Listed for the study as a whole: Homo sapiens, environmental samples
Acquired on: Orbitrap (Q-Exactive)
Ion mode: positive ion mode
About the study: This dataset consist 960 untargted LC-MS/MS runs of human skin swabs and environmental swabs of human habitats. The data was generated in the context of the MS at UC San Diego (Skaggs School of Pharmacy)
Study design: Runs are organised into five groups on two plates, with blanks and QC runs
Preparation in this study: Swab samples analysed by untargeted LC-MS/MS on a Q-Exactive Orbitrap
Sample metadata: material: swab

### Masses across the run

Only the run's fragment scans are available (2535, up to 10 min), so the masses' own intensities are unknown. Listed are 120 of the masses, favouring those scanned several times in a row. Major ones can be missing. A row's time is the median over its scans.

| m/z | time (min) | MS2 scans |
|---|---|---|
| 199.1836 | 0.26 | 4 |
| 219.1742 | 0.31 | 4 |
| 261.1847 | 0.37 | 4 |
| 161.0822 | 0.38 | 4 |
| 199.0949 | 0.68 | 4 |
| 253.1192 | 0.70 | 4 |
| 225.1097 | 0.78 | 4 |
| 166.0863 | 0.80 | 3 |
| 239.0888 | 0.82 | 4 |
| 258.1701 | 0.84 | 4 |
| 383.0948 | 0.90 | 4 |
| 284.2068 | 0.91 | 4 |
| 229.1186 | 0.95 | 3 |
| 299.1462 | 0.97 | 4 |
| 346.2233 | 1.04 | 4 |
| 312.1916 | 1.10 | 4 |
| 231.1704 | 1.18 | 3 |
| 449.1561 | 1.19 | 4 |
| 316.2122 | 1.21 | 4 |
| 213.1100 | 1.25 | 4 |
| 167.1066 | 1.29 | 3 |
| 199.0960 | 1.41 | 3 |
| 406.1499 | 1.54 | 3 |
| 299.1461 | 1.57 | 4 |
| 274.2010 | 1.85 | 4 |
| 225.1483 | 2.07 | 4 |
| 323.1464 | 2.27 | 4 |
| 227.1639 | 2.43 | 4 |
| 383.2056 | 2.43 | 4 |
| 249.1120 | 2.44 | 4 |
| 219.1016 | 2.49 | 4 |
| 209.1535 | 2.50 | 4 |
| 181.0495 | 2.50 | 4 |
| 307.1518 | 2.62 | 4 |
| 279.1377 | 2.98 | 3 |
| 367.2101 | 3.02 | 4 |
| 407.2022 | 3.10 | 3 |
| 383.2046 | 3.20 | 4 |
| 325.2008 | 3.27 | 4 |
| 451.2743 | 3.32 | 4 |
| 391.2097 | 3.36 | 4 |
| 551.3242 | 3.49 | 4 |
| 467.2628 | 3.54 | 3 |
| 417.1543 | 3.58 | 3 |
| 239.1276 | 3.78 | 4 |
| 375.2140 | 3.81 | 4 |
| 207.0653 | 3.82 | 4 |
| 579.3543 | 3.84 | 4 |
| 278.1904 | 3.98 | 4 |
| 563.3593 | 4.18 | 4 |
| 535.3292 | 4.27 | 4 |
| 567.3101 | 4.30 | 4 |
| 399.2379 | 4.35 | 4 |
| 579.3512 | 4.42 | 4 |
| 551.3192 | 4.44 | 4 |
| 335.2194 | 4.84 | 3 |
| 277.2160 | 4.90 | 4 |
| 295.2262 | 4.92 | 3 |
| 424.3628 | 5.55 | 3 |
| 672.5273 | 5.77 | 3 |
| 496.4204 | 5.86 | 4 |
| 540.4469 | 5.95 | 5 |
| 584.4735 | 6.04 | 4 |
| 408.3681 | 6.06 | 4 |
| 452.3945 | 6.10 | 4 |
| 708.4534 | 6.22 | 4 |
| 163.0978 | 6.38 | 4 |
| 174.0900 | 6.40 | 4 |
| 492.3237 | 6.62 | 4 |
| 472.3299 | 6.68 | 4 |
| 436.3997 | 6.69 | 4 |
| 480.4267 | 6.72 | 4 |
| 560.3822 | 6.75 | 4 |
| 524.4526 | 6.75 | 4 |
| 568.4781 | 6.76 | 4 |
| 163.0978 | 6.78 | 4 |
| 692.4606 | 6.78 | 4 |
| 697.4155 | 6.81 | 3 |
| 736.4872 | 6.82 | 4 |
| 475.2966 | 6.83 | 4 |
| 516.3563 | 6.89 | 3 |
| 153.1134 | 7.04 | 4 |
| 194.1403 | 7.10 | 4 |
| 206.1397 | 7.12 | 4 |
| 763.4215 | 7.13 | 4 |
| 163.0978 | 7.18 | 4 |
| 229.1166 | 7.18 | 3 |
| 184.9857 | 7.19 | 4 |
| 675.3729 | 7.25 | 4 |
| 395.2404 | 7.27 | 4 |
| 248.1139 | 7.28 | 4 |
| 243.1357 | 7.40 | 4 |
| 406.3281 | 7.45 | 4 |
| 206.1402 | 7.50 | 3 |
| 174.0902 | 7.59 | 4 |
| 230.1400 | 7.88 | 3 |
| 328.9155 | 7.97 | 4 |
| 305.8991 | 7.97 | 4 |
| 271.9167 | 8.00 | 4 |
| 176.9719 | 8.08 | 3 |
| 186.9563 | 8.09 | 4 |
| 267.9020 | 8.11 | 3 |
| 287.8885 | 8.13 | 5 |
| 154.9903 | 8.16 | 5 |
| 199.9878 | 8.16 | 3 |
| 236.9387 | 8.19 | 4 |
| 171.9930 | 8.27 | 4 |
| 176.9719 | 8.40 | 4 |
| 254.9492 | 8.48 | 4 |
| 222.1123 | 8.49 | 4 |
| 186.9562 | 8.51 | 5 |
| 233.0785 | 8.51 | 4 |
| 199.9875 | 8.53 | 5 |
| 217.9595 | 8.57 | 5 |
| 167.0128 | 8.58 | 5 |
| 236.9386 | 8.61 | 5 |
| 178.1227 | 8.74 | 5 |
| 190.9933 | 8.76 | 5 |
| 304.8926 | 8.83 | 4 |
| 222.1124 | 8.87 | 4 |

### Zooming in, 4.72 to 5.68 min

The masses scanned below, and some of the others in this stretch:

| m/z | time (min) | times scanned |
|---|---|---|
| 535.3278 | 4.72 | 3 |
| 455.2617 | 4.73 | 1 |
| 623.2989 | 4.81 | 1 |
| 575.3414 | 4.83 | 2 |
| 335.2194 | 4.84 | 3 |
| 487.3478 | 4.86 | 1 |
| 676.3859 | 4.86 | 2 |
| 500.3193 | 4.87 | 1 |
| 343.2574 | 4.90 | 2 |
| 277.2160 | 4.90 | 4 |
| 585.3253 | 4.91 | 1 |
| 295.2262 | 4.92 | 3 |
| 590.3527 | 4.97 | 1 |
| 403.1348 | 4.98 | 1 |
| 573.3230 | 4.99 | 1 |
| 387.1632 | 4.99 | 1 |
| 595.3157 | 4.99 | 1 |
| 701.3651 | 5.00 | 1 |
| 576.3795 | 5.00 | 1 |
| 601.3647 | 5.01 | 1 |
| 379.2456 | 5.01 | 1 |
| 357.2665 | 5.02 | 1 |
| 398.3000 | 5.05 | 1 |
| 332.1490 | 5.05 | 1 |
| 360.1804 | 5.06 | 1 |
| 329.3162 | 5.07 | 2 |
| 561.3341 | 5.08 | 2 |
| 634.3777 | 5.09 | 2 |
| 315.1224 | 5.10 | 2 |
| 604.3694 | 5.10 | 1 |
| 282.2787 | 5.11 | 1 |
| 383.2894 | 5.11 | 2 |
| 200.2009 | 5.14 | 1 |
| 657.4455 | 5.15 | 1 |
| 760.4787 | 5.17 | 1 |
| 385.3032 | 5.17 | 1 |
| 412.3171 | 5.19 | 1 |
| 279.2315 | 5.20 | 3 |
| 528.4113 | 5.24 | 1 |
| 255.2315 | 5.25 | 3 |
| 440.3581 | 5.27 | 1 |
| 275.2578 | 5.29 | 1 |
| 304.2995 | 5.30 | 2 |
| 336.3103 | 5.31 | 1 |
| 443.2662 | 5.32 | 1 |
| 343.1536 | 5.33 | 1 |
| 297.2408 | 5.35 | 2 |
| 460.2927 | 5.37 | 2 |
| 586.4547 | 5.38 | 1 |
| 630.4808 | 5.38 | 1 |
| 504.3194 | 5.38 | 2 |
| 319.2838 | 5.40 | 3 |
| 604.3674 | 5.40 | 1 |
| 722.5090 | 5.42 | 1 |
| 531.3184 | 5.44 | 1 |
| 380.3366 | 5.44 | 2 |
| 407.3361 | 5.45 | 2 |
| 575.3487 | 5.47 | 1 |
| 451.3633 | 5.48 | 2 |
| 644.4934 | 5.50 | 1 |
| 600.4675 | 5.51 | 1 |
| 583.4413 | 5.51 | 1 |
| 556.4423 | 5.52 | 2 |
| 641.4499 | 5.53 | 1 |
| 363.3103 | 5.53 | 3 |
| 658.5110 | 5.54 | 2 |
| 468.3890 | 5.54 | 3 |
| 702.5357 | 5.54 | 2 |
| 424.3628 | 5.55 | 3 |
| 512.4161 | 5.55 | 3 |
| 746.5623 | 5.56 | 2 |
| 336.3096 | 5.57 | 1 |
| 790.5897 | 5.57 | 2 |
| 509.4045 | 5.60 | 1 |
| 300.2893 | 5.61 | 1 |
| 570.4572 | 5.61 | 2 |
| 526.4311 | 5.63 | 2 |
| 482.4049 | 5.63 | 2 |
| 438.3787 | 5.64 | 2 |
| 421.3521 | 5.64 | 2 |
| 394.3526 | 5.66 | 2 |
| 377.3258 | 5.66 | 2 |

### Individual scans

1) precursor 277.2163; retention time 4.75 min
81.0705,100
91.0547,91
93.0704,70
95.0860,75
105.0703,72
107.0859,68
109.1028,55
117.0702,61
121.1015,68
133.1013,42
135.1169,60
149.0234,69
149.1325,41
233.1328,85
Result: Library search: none. Formula: undetermined. Fragments with one fitting formula: 149.1325 C11H17+, 135.1169 C10H15+, 133.1013 C10H13+, 121.1015 C9H13+, 117.0702 C9H9+, 107.0859 C8H11+, 105.0703 C8H9+, 95.0860 C7H11+, 93.0704 C7H9+, 91.0547 C7H7+, 81.0705 C6H9+. Commonly read as 91.0547 (benzyl or tropylium), though other structures fit.

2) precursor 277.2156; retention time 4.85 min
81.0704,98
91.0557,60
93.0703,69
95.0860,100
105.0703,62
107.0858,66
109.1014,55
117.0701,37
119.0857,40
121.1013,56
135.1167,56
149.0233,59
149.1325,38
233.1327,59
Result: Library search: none. Tentative formulas, best first: C18H29O2+, score 0.82. Under C18H29O2+: fragment formulas: 149.1325 C11H17+, 135.1167 C10H15+, 121.1013 C9H13+, 119.0857 C9H11+, 117.0701 C9H9+, 109.1014 C8H13+, 107.0858 C8H11+, 105.0703 C8H9+, 95.0860 C7H11+, 93.0703 C7H9+, 81.0704 C6H9+.

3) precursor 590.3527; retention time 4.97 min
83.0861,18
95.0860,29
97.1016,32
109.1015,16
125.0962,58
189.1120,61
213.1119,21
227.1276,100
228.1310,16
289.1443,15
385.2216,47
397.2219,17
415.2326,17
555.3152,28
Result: Tentative composition C29H52NO11+.
Peak formulas, by exact mass: m/z 83.0861 C6H11+; m/z 95.0860 C7H11+; m/z 97.1016 C7H13+; m/z 109.1015 C8H13+; m/z 125.0962 C8H13O+; m/z 189.1120 C9H17O4+; m/z 213.1119 C11H17O4+; m/z 227.1276 C12H19O4+; m/z 289.1443 C17H21O4+; m/z 385.2216 C20H33O7+; m/z 397.2219 C21H33O7+; m/z 415.2326 C21H35O8+; m/z 555.3152 C29H47O10+

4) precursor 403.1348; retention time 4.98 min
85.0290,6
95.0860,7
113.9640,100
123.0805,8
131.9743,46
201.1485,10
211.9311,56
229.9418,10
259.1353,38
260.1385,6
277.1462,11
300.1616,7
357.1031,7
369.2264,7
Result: Probably not a sample metabolite as such: iron adduct ion, FeC16H31N2O4S+. This scan alone may not settle the call. (p = 0.81)

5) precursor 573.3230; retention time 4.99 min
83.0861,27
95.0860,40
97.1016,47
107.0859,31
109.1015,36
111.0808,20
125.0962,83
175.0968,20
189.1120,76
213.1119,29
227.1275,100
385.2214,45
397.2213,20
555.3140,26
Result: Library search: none. Formula: undetermined. Mass differences fit H2O to 555.3140. Fragments with one fitting formula: 111.0808 C7H11O+, 109.1015 C8H13+, 107.0859 C8H11+, 97.1016 C7H13+, 95.0860 C7H11+, 83.0861 C6H11+.

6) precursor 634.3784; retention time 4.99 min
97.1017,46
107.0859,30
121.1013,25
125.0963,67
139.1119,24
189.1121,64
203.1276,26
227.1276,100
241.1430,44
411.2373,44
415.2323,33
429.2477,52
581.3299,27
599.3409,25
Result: Tentative composition C31H56NO12+.
Peak formulas, by exact mass: m/z 97.1017 C7H13+; m/z 107.0859 C8H11+; m/z 121.1013 C9H13+; m/z 125.0963 C8H13O+; m/z 139.1119 C9H15O+; m/z 189.1121 C9H17O4+; m/z 203.1276 C10H19O4+; m/z 227.1276 C12H19O4+; m/z 241.1430 C13H21O4+; m/z 411.2373 C22H35O7+; m/z 415.2323 C21H35O8+; m/z 429.2477 C22H37O8+; m/z 581.3299 C31H49O10+; m/z 599.3409 C31H51O11+

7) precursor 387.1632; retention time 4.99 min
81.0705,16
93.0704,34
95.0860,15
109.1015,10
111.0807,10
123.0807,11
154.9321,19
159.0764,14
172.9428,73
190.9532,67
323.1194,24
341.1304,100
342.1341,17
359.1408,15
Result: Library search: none. Formula: undetermined. Fragments with one fitting formula: 159.0764 C6H11N2O3+, 123.0807 C8H11O+, 111.0807 C7H11O+, 109.1015 C8H13+, 95.0860 C7H11+, 93.0704 C7H9+, 81.0705 C6H9+.

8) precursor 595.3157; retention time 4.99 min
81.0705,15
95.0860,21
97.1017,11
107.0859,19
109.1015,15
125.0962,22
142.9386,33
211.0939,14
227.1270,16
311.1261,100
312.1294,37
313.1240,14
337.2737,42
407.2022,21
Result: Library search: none. Formula: undetermined. Fragments with one fitting formula: 109.1015 C8H13+, 107.0859 C8H11+, 97.1017 C7H13+, 95.0860 C7H11+, 81.0705 C6H9+.

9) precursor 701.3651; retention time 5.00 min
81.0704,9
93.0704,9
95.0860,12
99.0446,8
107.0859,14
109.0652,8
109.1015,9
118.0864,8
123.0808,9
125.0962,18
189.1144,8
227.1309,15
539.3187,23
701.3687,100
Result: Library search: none. Formula: undetermined. Fragments with one fitting formula: 123.0808 C8H11O+, 118.0864 C5H12NO2+, 109.1015 C8H13+, 109.0652 C7H9O+, 107.0859 C8H11+, 99.0446 C5H7O2+, 95.0860 C7H11+, 93.0704 C7H9+, 81.0704 C6H9+.

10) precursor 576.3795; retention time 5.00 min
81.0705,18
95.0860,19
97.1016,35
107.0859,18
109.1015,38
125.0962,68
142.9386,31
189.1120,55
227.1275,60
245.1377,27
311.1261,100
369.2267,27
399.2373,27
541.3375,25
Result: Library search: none. Formula: undetermined. Fragments with one fitting formula: 109.1015 C8H13+, 107.0859 C8H11+, 97.1016 C7H13+, 95.0860 C7H11+, 81.0705 C6H9+.

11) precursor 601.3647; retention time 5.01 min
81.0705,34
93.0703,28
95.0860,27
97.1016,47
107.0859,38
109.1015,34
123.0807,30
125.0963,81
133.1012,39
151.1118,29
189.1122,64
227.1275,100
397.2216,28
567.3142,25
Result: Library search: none. Formula: undetermined. Fragments with one fitting formula: 133.1012 C10H13+, 123.0807 C8H11O+, 109.1015 C8H13+, 107.0859 C8H11+, 97.1016 C7H13+, 95.0860 C7H11+, 93.0703 C7H9+, 81.0705 C6H9+.

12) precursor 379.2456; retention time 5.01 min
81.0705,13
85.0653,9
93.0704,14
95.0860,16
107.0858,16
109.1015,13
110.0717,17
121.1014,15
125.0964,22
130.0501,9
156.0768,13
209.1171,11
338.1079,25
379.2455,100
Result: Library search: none. Formula: undetermined. Fragments with one fitting formula: 156.0768 C6H10N3O2+, 130.0501 C5H8NO3+, 125.0964 C8H13O+, 121.1014 C9H13+, 109.1015 C8H13+, 107.0858 C8H11+, 95.0860 C7H11+, 93.0704 C7H9+, 85.0653 C5H9O+, 81.0705 C6H9+.

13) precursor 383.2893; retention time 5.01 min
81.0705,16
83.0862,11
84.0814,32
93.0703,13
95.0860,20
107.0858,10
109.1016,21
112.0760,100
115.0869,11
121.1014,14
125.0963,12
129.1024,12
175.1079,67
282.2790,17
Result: Ion C21H39N2O4+, likely [M+H]+ of C21H38N2O4; structure open. (p = 0.78).
Peak formulas, by exact mass: m/z 81.0705 C6H9+; m/z 83.0862 C6H11+; m/z 84.0814 C5H10N+; m/z 93.0703 C7H9+; m/z 95.0860 C7H11+; m/z 107.0858 C8H11+; m/z 109.1016 C8H13+; m/z 112.0760 C6H10NO+; m/z 115.0869 C5H11N2O+; m/z 121.1014 C9H13+; m/z 125.0963 C8H13O+; m/z 129.1024 C6H13N2O+; m/z 175.1079 C7H15N2O3+; m/z 282.2790 C18H36NO+

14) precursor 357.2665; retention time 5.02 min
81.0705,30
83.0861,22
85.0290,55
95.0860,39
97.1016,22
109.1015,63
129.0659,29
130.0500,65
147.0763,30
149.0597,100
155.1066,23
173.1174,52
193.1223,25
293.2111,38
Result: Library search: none. Formula: undetermined. Fragments with one fitting formula: 147.0763 C5H11N2O3+, 130.0500 C5H8NO3+, 129.0659 C5H9N2O2+, 109.1015 C8H13+, 97.1016 C7H13+, 95.0860 C7H11+, 85.0290 C4H5O2+, 83.0861 C6H11+, 81.0705 C6H9+.

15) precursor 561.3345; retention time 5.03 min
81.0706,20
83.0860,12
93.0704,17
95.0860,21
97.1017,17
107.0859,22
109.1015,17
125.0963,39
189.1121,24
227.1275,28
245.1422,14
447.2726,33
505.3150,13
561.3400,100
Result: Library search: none. Formula: undetermined. Fragments with one fitting formula: 125.0963 C8H13O+, 109.1015 C8H13+, 107.0859 C8H11+, 97.1017 C7H13+, 95.0860 C7H11+, 93.0704 C7H9+, 83.0860 C6H11+, 81.0706 C6H9+.

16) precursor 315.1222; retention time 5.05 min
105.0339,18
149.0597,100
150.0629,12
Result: [M+H]+ of C18H18O5; probably Diethylene glycol dibenzoate, O=C(OCCOCCOC(=O)c1ccccc1)c1ccccc1 or a near isomer. (p = 0.89).
Ranked candidates for C18H18O5 [M+H]+: Diethylene glycol dibenzoate, O=C(OCCOCCOC(=O)c1ccccc1)c1ccccc1 (42%); none of these (58%)
Peak formulas, by exact mass: m/z 105.0339 C7H5O+; m/z 149.0597 C9H9O2+

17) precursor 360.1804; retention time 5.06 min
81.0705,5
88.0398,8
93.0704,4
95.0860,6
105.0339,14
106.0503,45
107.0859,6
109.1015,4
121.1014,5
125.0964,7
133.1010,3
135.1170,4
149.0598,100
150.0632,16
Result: Tentative composition C20H26NO5+. This scan alone may not settle the call. (p = 0.72).
Peak formulas, by exact mass: m/z 81.0705 C6H9+; m/z 95.0860 C7H11+; m/z 105.0339 C7H5O+; m/z 107.0859 C8H11+; m/z 109.1015 C8H13+; m/z 121.1014 C9H13+; m/z 125.0964 C8H13O+; m/z 149.0598 C9H9O2+

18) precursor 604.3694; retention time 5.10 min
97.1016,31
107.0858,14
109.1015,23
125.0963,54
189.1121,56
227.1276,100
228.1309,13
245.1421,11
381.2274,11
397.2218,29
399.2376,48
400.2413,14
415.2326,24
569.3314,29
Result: Tentative composition C30H54NO11+.
Peak formulas, by exact mass: m/z 97.1016 C7H13+; m/z 107.0858 C8H11+; m/z 109.1015 C8H13+; m/z 125.0963 C8H13O+; m/z 189.1121 C9H17O4+; m/z 227.1276 C12H19O4+; m/z 245.1421 C15H19NO2+•; m/z 381.2274 C21H33O6+; m/z 397.2218 C21H33O7+; m/z 399.2376 C21H35O7+; m/z 415.2326 C21H35O8+; m/z 569.3314 C30H49O10+

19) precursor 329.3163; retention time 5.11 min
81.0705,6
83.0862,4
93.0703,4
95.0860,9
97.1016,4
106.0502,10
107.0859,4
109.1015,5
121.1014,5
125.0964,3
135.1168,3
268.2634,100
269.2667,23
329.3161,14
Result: [M+H]+ of C19H40N2O2; a weak lead is N,N-dimethyl-3-(tetradecanoylamino)propan-1-amine oxide, CCCCCCCCCCCCCC(=O)NCCC[N+](C)(C)[O-] or something close to it. (p = 0.69).
Peak formulas, by exact mass: m/z 81.0705 C6H9+; m/z 93.0703 C7H9+; m/z 95.0860 C7H11+; m/z 97.1016 C7H13+; m/z 109.1015 C8H13+; m/z 121.1014 C9H13+; m/z 268.2634 C17H34NO+; m/z 329.3161 C19H41N2O2+ (precursor)

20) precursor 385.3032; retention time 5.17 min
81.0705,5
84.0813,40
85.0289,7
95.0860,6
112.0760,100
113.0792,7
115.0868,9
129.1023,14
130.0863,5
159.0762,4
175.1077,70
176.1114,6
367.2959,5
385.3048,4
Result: Ion C21H41N2O4+, likely [M+H]+ of C21H40N2O4; structure open. (p = 0.71).
Peak formulas, by exact mass: m/z 81.0705 C6H9+; m/z 84.0813 C5H10N+; m/z 85.0289 C4H5O2+; m/z 95.0860 C7H11+; m/z 112.0760 C6H10NO+; m/z 115.0868 C5H11N2O+; m/z 129.1023 C6H13N2O+; m/z 130.0863 C6H12NO2+; m/z 159.0762 C6H11N2O3+; m/z 175.1077 C7H15N2O3+; m/z 367.2959 C21H39N2O3+; m/z 385.3048 C21H41N2O4+ (precursor)

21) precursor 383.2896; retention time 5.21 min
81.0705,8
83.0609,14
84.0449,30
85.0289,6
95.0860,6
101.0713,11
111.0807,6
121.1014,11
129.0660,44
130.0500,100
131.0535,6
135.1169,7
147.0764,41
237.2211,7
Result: A weak lead: FA 16:1 amide of glutamine, C21H38N2O4, [M+H]+. (p = 0.58).
Peak formulas, by exact mass: m/z 81.0705 C6H9+; m/z 83.0609 C4H7N2+; m/z 84.0449 C4H6NO+; m/z 85.0289 C4H5O2+; m/z 95.0860 C7H11+; m/z 101.0713 C4H9N2O+; m/z 111.0807 C7H11O+; m/z 121.1014 C9H13+; m/z 129.0660 C5H9N2O2+; m/z 130.0500 C5H8NO3+; m/z 135.1169 C10H15+; m/z 147.0764 C5H11N2O3+; m/z 237.2211 C16H29O+

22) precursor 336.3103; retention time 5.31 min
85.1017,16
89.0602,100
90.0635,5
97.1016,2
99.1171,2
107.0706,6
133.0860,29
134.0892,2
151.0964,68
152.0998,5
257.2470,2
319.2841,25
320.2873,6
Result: [M+NH4]+ of C18H38O4; probably Triethylene Glycol Monododecyl Ether, CCCCCCCCCCCCOCCOCCOCCO or a near isomer. (p = 0.72).
Peak formulas, by exact mass: m/z 85.1017 C6H13+; m/z 107.0706 C4H11O3+; m/z 151.0964 C6H15O4+; m/z 319.2841 C18H39O4+

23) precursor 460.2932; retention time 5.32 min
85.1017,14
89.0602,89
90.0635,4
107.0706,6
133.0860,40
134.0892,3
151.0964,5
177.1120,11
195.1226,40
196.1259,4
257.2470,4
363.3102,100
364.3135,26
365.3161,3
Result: [M+NH4]+ of C20H42O8S; probably CCCCCCCCCCCCOCCOCCOCCOCCOS(=O)(=O)O or a near isomer. (p = 0.75). Likely class: Organic sulfuric acids and derivatives.
Peak formulas, by exact mass: m/z 85.1017 C6H13+; m/z 89.0602 C4H9O2+; m/z 107.0706 C4H11O3+; m/z 133.0860 C6H13O3+; m/z 151.0964 C6H15O4+; m/z 177.1120 C8H17O4+; m/z 195.1226 C8H19O5+; m/z 257.2470 C16H33O2+; m/z 363.3102 C20H43O5+

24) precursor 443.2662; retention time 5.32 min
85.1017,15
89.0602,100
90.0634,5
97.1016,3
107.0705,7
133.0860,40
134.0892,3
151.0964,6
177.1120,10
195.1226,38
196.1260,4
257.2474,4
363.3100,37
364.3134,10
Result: Appears at about the same time as scan 23, and the two masses fit one molecule, C20H42O8S, as [M+NH4]+ there and [M+H]+ here. [M+H]+ of C20H42O8S; probably CCCCCCCCCCCCOCCOCCOCCOCCOS(=O)(=O)O or a near isomer. (p = 0.73).
Peak formulas, by exact mass: m/z 85.1017 C6H13+; m/z 89.0602 C4H9O2+; m/z 107.0705 C4H11O3+; m/z 133.0860 C6H13O3+; m/z 151.0964 C6H15O4+; m/z 177.1120 C8H17O4+; m/z 195.1226 C8H19O5+; m/z 363.3100 C20H43O5+

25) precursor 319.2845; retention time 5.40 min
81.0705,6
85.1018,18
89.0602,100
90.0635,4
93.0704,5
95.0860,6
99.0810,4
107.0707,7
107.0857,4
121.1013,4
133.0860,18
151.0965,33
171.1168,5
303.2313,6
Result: [M+H]+ of C18H38O4; probably Triethylene Glycol Monododecyl Ether, CCCCCCCCCCCCOCCOCCOCCO or a near isomer. (p = 0.77).
Peak formulas, by exact mass: m/z 81.0705 C6H9+; m/z 85.1018 C6H13+; m/z 93.0704 C7H9+; m/z 95.0860 C7H11+; m/z 99.0810 C6H11O+; m/z 107.0707 C4H11O3+; m/z 151.0965 C6H15O4+

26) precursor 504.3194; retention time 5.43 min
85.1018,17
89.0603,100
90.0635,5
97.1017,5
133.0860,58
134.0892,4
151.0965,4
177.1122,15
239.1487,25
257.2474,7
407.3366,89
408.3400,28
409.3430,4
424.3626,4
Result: [M+NH4]+ of C22H46O9S; probably C12-alkyl-5-ethoxy-sulfate, CCCCCCCCCCCCOCCOCCOCCOCCOCCOS(=O)(=O)O or a near isomer. (p = 0.73).
Peak formulas, by exact mass: m/z 85.1018 C6H13+; m/z 89.0603 C4H9O2+; m/z 97.1017 C7H13+; m/z 133.0860 C6H13O3+; m/z 151.0965 C6H15O4+; m/z 177.1122 C8H17O4+; m/z 239.1487 C10H23O6+; m/z 257.2474 C16H33O2+; m/z 407.3366 C22H47O6+

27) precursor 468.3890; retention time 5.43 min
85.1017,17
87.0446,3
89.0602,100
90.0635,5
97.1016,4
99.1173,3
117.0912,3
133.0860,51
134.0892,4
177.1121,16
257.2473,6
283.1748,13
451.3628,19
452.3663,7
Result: Ion C24H54NO7+, likely [M+NH4]+ of C24H50O7; structure open. (p = 0.81).
Ranked candidates for C24H50O7 [M+NH4]+: Hexaethylene glycol monododecyl ether, CCCCCCCCCCCCOCCOCCOCCOCCOCCOCCO (38%); CCCCCCCCCCC(C)OCCOCCOCCOCCOCCOCCO (in silico) (5%); none of these (57%)
Peak formulas, by exact mass: m/z 85.1017 C6H13+; m/z 257.2473 C16H33O2+; m/z 283.1748 C12H27O7+; m/z 451.3628 C24H51O7+

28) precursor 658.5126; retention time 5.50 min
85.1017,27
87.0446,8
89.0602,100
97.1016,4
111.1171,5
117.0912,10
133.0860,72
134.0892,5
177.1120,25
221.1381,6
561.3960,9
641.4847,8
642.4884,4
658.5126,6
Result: [M+NH4]+ of C33H68O11; a weak lead is C13-Alcohol-10-ethoxylate, CCCCCCCCCCCCCOCCOCCOCCOCCOCCOCCOCCOCCOCCOCCO or something close to it. (p = 0.52).
Ranked candidates for C33H68O11 [M+NH4]+: C13-Alcohol-10-ethoxylate, CCCCCCCCCCCCCOCCOCCOCCOCCOCCOCCOCCOCCOCCOCCO (41%); CC(C)CCCCCCCCCCOCCOCCOCCOCCOCCOCCOCCOCCOCCOCCO (5%); none of these (54%)
Peak formulas, by exact mass: m/z 85.1017 C6H13+; m/z 87.0446 C4H7O2+; m/z 89.0602 C4H9O2+; m/z 97.1016 C7H13+; m/z 111.1171 C8H15+; m/z 117.0912 C6H13O2+; m/z 133.0860 C6H13O3+; m/z 177.1120 C8H17O4+; m/z 221.1381 C10H21O5+; m/z 641.4847 C33H69O11+; m/z 658.5126 C33H72NO11+ (precursor)

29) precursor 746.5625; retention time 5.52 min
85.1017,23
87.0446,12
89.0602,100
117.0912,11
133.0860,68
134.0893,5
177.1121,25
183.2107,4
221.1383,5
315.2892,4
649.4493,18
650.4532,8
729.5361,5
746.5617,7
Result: [M+NH4]+ of C37H76O13; a weak lead is CCCCCCCCCCCCCOCCOCCOCCOCCOCCOCCOCCOCCOCCOCCOCCOCCO or something close to it. (p = 0.51).
Ranked candidates for C37H76O13 [M+NH4]+: CCCCCCCCCCCCCOCCOCCOCCOCCOCCOCCOCCOCCOCCOCCOCCOCCO (37%); CC(C)CCCCCCCCCCOCCOCCOCCOCCOCCOCCOCCOCCOCCOCCOCCOCCO (4%); none of these (59%)
Peak formulas, by exact mass: m/z 85.1017 C6H13+; m/z 87.0446 C4H7O2+; m/z 89.0602 C4H9O2+; m/z 117.0912 C6H13O2+; m/z 133.0860 C6H13O3+; m/z 177.1121 C8H17O4+; m/z 183.2107 C13H27+; m/z 221.1383 C10H21O5+; m/z 315.2892 C19H39O3+; m/z 729.5361 C37H77O13+; m/z 746.5617 C37H80NO13+ (precursor)

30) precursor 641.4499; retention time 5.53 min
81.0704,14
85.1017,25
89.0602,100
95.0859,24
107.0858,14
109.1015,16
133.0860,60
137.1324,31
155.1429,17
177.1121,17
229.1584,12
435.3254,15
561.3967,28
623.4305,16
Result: [M+H]+ of C32H64O12; a weak lead is CCCCCCCCCCCC(=O)OCCOCCOCCOCCOCCOCCOCCOCCOCCOCCO or something close to it. This scan alone may not settle the call. (p = 0.58).
Peak formulas, by exact mass: m/z 81.0704 C6H9+; m/z 85.1017 C6H13+; m/z 89.0602 C4H9O2+; m/z 95.0859 C7H11+; m/z 107.0858 C8H11+; m/z 109.1015 C8H13+; m/z 133.0860 C6H13O3+; m/z 137.1324 C10H17+; m/z 155.1429 C10H19O+; m/z 177.1121 C8H17O4+; m/z 229.1584 C16H21O+

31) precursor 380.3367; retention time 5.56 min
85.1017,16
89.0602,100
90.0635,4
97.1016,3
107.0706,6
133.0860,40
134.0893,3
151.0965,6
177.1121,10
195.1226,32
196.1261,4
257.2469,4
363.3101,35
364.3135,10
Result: [M+NH4]+ of C20H42O5; probably 3,6,9,12-Tetraoxatetracosan-1-ol, CCCCCCCCCCCCOCCOCCOCCOCCO or a near isomer. (p = 0.82).
Peak formulas, by exact mass: m/z 85.1017 C6H13+; m/z 107.0706 C4H11O3+; m/z 151.0965 C6H15O4+; m/z 195.1226 C8H19O5+; m/z 363.3101 C20H43O5+

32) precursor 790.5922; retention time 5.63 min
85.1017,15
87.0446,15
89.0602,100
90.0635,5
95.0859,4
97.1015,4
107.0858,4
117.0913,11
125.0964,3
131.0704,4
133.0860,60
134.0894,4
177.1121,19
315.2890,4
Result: Ion C39H84NO14+, likely [M+NH4]+ of C39H80O14; structure open. (p = 0.82).
Ranked candidates for C39H80O14 [M+NH4]+: CCCCCCCCCCCCCOCCOCCOCCOCCOCCOCCOCCOCCOCCOCCOCCOCCOCCO (45%); CC(C)CCCCCCCCCCOCCOCCOCCOCCOCCOCCOCCOCCOCCOCCOCCOCCOCCO (5%); none of these (50%)
Peak formulas, by exact mass: m/z 85.1017 C6H13+; m/z 87.0446 C4H7O2+; m/z 89.0602 C4H9O2+; m/z 95.0859 C7H11+; m/z 117.0913 C6H13O2+; m/z 131.0704 C6H11O3+; m/z 133.0860 C6H13O3+; m/z 177.1121 C8H17O4+

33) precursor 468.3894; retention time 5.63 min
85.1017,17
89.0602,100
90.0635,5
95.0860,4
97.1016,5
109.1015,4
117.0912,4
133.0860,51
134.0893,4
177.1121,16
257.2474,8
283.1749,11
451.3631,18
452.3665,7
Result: Ion C24H54NO7+, likely [M+NH4]+ of C24H50O7; structure open. (p = 0.80).
Ranked candidates for C24H50O7 [M+NH4]+: Hexaethylene glycol monododecyl ether, CCCCCCCCCCCCOCCOCCOCCOCCOCCOCCO (38%); CCCCCCCCCCC(C)OCCOCCOCCOCCOCCOCCO (in silico) (5%); none of these (57%)
Peak formulas, by exact mass: m/z 85.1017 C6H13+; m/z 95.0860 C7H11+; m/z 97.1016 C7H13+; m/z 257.2474 C16H33O2+; m/z 283.1749 C12H27O7+; m/z 451.3631 C24H51O7+

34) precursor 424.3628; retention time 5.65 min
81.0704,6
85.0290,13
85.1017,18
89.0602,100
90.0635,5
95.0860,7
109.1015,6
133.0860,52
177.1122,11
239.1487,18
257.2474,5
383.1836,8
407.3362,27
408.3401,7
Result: [M+NH4]+ of C22H46O6; probably Laureth-5, CCCCCCCCCCCCOCCOCCOCCOCCOCCO or a near isomer. (p = 0.71). Likely class: Organooxygen compounds.
Peak formulas, by exact mass: m/z 81.0704 C6H9+; m/z 85.0290 C4H5O2+; m/z 85.1017 C6H13+; m/z 95.0860 C7H11+; m/z 109.1015 C8H13+; m/z 239.1487 C10H23O6+; m/z 407.3362 C22H47O6+

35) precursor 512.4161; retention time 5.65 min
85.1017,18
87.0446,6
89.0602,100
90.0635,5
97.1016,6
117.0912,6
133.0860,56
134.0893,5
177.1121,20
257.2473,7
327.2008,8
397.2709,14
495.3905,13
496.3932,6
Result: [M+NH4]+ of C26H54O8; a weak lead is Dodecylheptaglycol, CCCCCCCCCCCCOCCOCCOCCOCCOCCOCCOCCO or something close to it. (p = 0.68).
Peak formulas, by exact mass: m/z 85.1017 C6H13+; m/z 87.0446 C4H7O2+; m/z 89.0602 C4H9O2+; m/z 97.1016 C7H13+; m/z 117.0912 C6H13O2+; m/z 133.0860 C6H13O3+; m/z 177.1121 C8H17O4+; m/z 257.2473 C16H33O2+; m/z 327.2008 C14H31O8+; m/z 495.3905 C26H55O8+

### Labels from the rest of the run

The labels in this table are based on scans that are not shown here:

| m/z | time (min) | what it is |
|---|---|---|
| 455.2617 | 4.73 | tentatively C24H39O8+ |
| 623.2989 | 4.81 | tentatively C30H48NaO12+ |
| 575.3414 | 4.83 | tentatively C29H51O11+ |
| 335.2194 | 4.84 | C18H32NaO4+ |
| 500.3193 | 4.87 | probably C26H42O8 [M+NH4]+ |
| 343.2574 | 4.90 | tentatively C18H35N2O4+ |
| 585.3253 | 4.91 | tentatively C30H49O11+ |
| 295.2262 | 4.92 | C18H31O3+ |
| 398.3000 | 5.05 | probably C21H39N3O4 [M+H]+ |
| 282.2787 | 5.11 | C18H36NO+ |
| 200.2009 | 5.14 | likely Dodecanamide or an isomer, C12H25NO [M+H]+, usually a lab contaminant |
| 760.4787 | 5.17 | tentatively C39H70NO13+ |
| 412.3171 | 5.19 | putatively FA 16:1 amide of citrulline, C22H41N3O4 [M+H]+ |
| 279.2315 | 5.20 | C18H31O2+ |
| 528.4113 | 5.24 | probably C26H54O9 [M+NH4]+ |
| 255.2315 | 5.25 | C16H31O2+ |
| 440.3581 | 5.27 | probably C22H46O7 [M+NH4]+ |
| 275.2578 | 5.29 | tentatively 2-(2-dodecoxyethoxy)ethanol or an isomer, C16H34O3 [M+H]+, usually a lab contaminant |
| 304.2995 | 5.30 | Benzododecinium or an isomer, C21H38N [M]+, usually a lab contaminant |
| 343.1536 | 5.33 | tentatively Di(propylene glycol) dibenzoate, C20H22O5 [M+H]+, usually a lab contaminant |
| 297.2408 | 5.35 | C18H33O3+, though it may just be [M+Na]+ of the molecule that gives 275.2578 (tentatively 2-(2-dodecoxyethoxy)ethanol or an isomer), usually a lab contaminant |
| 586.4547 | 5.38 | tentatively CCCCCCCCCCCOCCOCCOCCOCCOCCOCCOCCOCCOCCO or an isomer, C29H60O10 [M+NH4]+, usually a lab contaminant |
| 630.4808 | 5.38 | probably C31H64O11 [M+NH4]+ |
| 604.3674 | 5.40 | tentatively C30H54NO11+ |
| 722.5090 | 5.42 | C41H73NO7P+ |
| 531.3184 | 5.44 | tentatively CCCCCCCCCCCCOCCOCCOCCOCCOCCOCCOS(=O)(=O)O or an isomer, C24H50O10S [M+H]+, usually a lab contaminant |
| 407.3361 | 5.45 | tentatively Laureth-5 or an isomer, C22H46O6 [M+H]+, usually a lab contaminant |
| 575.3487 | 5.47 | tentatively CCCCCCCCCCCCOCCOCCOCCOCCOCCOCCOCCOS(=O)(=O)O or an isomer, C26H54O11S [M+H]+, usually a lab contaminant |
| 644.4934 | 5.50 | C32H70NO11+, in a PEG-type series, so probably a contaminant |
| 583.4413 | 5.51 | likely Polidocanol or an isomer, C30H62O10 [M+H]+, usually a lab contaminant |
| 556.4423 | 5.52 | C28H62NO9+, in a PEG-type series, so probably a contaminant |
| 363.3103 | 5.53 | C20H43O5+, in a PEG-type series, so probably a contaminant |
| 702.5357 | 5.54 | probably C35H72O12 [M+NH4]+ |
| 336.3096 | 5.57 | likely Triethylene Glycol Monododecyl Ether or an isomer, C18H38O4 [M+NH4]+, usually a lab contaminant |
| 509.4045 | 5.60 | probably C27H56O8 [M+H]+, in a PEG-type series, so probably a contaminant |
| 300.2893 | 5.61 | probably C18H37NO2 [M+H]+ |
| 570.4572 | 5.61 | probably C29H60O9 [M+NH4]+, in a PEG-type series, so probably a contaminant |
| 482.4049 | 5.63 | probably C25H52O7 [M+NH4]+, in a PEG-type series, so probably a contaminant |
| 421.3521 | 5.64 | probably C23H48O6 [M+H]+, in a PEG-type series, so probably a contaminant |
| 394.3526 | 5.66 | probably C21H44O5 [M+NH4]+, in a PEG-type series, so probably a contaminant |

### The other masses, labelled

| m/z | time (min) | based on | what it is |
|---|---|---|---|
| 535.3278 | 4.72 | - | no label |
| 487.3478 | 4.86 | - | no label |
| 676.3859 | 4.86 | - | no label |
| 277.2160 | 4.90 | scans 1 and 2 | no label |
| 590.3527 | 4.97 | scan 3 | tentatively C29H52NO11+ |
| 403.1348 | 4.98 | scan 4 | probably an iron adduct ion |
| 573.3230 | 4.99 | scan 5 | no label |
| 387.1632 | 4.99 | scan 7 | no label |
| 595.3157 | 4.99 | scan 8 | no label |
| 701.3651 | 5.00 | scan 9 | no label |
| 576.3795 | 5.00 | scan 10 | no label |
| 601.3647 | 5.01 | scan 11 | no label |
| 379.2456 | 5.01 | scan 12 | no label |
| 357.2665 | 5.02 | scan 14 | no label |
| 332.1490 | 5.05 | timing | probably [M+NH4]+ of the molecule that gives 315.1224 (likely Diethylene glycol dibenzoate or an isomer), usually a lab contaminant |
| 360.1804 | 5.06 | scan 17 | tentatively C20H26NO5+ |
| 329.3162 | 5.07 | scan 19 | tentatively N,N-dimethyl-3-(tetradecanoylamino)propan-1-amine oxide or an isomer, C19H40N2O2 [M+H]+, usually a lab contaminant |
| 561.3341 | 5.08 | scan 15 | no label |
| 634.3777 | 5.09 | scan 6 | tentatively C31H56NO12+ |
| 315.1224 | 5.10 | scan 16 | likely Diethylene glycol dibenzoate or an isomer, C18H18O5 [M+H]+, usually a lab contaminant |
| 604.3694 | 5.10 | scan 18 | tentatively C30H54NO11+ |
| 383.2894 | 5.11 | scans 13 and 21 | tentatively FA 16:1 amide of glutamine, C21H38N2O4 [M+H]+ |
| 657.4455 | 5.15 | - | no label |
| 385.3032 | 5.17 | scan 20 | probably C21H40N2O4 [M+H]+ |
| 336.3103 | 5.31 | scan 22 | likely Triethylene Glycol Monododecyl Ether or an isomer, C18H38O4 [M+NH4]+, usually a lab contaminant |
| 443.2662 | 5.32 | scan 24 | likely CCCCCCCCCCCCOCCOCCOCCOCCOS(=O)(=O)O or an isomer, C20H42O8S [M+H]+, usually a lab contaminant |
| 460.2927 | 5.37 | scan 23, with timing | probably [M+NH4]+ of the molecule that gives 443.2662 (likely CCCCCCCCCCCCOCCOCCOCCOCCOS(=O)(=O)O or an isomer), usually a lab contaminant |
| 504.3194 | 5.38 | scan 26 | likely C12-alkyl-5-ethoxy-sulfate or an isomer, C22H46O9S [M+NH4]+, usually a lab contaminant |
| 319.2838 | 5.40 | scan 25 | likely Triethylene Glycol Monododecyl Ether or an isomer, C18H38O4 [M+H]+, usually a lab contaminant |
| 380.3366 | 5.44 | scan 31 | likely 3,6,9,12-Tetraoxatetracosan-1-ol or an isomer, C20H42O5 [M+NH4]+, usually a lab contaminant |
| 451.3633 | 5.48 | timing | probably [M+H]+ of the molecule that gives 468.3890 (C24H50O7), in a PEG-type series, so probably a contaminant |
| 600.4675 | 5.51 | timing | probably [M+NH4]+ of the molecule that gives 583.4413 (likely Polidocanol or an isomer), usually a lab contaminant |
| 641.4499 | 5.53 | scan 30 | tentatively CCCCCCCCCCCC(=O)OCCOCCOCCOCCOCCOCCOCCOCCOCCOCCO or an isomer, C32H64O12 [M+H]+, usually a lab contaminant |
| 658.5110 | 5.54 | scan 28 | tentatively C13-Alcohol-10-ethoxylate or an isomer, C33H68O11 [M+NH4]+, usually a lab contaminant |
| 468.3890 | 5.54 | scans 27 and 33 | probably C24H50O7 [M+NH4]+, in a PEG-type series, so probably a contaminant |
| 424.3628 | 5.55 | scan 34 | likely Laureth-5 or an isomer, C22H46O6 [M+NH4]+, usually a lab contaminant |
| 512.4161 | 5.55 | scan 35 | tentatively Dodecylheptaglycol or an isomer, C26H54O8 [M+NH4]+, usually a lab contaminant |
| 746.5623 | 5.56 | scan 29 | tentatively CCCCCCCCCCCCCOCCOCCOCCOCCOCCOCCOCCOCCOCCOCCOCCOCCO or an isomer, C37H76O13 [M+NH4]+, usually a lab contaminant |
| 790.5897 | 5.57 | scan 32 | probably C39H80O14 [M+NH4]+ |
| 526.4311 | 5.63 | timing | probably [M+NH4]+ of the molecule that gives 509.4045 (C27H56O8), in a PEG-type series, so probably a contaminant |
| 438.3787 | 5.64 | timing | probably [M+NH4]+ of the molecule that gives 421.3521 (C23H48O6), in a PEG-type series, so probably a contaminant |
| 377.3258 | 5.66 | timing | probably [M+H]+ of the molecule that gives 394.3526 (C21H44O5), in a PEG-type series, so probably a contaminant |

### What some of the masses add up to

- At 5.10 min, 2 masses probably come from one molecule, likely Diethylene glycol dibenzoate or an isomer (C18H18O5), usually a lab contaminant: 315.1224 [M+H]+ and 332.1490 [M+NH4]+.
- At 5.32 min, 2 masses probably come from one molecule, likely CCCCCCCCCCCCOCCOCCOCCOCCOS(=O)(=O)O or an isomer (C20H42O8S), usually a lab contaminant: 443.2662 [M+H]+ and 460.2927 [M+NH4]+.
- At 5.51 min, 2 masses probably come from one molecule, likely Polidocanol or an isomer (C30H62O10), usually a lab contaminant: 583.4413 [M+H]+ and 600.4675 [M+NH4]+.
- At 5.54 min, 2 masses probably come from one molecule, C24H50O7, in a PEG-type series, so probably a contaminant: 468.3890 [M+NH4]+ and 451.3633 [M+H]+.
- At 5.60 min, 2 masses probably come from one molecule, C27H56O8, in a PEG-type series, so probably a contaminant: 509.4045 [M+H]+ and 526.4311 [M+NH4]+.
- At 5.64 min, 2 masses probably come from one molecule, C23H48O6, in a PEG-type series, so probably a contaminant: 421.3521 [M+H]+ and 438.3787 [M+NH4]+.
- At 5.66 min, 2 masses probably come from one molecule, C21H44O5, in a PEG-type series, so probably a contaminant: 394.3526 [M+NH4]+ and 377.3258 [M+H]+.